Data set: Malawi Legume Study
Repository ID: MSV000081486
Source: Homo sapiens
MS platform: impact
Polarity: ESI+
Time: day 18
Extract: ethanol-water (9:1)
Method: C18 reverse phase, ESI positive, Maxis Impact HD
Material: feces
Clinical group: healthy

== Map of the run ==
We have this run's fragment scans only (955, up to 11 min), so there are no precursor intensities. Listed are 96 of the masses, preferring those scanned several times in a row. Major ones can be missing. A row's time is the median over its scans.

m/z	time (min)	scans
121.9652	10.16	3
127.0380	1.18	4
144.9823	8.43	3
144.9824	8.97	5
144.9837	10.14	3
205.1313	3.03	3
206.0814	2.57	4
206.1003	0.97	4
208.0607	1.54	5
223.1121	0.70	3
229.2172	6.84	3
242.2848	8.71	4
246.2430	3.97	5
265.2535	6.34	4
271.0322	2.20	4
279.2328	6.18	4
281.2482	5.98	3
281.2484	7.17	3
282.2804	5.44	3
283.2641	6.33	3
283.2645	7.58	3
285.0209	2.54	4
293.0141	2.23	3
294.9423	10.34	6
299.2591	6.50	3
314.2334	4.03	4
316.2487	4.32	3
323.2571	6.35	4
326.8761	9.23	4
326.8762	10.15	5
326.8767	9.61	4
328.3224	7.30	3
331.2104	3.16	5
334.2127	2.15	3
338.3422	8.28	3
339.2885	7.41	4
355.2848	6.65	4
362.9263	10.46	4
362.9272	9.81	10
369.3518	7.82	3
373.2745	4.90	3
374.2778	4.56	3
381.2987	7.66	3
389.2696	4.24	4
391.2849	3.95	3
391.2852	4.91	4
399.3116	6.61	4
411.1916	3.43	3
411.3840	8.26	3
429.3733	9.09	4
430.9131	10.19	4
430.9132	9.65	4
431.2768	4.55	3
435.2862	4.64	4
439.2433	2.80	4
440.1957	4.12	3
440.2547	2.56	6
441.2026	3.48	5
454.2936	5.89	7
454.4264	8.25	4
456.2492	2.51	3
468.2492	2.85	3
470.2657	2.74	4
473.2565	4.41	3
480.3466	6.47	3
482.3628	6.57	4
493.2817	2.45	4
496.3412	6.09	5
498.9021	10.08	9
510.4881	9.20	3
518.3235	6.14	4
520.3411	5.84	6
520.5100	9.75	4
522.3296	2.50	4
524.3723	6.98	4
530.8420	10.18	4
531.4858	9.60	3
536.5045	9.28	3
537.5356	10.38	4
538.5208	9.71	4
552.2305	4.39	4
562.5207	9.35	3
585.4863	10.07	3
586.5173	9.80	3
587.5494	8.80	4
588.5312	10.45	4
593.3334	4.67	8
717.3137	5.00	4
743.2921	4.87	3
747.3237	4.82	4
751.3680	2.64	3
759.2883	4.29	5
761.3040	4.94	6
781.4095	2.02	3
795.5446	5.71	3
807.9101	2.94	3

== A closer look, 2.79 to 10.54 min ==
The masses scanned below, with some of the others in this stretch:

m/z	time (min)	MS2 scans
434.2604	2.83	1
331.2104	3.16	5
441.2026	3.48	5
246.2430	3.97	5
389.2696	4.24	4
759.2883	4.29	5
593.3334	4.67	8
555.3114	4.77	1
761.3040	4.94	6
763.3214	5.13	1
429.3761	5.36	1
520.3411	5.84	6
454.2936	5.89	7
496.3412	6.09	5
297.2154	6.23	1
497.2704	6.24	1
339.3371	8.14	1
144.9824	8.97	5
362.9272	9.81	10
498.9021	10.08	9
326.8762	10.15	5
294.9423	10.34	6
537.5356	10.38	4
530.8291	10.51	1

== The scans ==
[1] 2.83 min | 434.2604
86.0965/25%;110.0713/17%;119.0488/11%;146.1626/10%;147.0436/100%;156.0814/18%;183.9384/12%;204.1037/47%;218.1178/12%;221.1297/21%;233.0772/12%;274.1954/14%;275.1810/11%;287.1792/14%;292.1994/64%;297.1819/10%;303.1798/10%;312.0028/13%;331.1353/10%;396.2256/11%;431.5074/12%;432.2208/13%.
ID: Small ions: 156.0814 C11H10N+, 86.0965 C5H12N+. Commonly read as 86.0965 (leucine or isoleucine immonium), though other structures fit.

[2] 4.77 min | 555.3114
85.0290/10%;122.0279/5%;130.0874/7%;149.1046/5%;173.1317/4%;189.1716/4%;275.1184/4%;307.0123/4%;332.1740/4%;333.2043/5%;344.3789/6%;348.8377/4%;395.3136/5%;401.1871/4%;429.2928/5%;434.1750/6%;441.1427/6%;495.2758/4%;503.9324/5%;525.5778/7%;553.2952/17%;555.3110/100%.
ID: Small ions: 130.0874 C6H12NO2+, 85.0290 C4H5O2+.

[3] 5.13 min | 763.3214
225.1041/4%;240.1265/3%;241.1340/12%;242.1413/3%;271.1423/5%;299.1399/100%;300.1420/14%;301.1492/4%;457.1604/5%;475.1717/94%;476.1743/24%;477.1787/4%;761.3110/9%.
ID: Ion C39H47N4O12+, likely [M+H]+ of C39H46N4O12; structure open. Confidence 0.72. Likely class: Tetrapyrroles and derivatives.
Peak assignments:
- 241.1340 C15H17N2O+
- 299.1399 C17H19N2O3+

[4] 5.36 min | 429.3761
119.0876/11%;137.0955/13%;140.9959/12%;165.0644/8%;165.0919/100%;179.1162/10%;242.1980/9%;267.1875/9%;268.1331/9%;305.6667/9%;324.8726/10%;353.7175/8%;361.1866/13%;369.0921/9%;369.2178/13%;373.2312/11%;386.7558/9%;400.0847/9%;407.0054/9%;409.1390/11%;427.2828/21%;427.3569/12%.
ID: Ion formula probably C29H49O2+. A better scan would help confirm this. Confidence 0.75.
Peak assignments:
- 137.0955 C9H13O+
- 165.0919 C10H13O2+

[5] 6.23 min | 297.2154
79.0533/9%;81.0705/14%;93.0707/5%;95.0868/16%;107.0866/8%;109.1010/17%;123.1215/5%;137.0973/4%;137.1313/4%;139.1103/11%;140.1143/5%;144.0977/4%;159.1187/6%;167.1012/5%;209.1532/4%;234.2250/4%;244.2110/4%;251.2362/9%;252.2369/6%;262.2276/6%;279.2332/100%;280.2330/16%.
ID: Small ions: 109.1010 C8H13+, 95.0868 C7H11+, 81.0705 C6H9+.

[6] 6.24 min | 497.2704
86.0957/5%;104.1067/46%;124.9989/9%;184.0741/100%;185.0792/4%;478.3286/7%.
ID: Small ions: 104.1067 C5H14NO+, 86.0957 C5H12N+. Commonly read as 104.1067 (choline), though other structures fit.

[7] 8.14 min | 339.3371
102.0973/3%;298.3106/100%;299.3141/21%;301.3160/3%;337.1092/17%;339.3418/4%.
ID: Ion formula probably C21H43N2O+. This ion alone may not settle the call. Confidence 0.56.
Peak assignments:
- 298.3106 C19H40NO+ (loss of C2H3N)

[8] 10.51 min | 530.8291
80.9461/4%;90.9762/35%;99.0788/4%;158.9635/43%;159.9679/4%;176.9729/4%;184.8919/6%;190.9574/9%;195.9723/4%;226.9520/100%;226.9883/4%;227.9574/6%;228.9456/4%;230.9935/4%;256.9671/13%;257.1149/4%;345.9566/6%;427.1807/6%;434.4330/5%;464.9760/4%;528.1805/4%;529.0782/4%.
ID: Likely inorganic or metal-containing ion. Confidence 0.80.

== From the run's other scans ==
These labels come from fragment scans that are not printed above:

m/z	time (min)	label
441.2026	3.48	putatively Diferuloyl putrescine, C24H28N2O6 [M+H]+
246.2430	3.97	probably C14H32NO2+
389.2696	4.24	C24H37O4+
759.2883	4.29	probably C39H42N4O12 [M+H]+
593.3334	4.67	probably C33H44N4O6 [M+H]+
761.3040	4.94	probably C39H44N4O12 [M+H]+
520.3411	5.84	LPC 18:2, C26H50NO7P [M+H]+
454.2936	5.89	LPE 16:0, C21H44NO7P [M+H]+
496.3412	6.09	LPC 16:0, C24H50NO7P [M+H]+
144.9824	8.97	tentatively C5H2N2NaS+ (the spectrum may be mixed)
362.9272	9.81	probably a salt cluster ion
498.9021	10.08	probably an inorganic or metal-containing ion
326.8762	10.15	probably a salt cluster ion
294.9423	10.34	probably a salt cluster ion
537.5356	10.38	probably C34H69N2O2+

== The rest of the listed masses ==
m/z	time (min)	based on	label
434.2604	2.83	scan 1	no label
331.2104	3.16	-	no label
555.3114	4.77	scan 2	no label
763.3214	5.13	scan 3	probably C39H46N4O12 [M+H]+
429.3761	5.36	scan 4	tentatively C29H49O2+
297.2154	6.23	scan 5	no label
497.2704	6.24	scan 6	no label
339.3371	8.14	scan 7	tentatively C21H43N2O+
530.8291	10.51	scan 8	probably an inorganic or metal-containing ion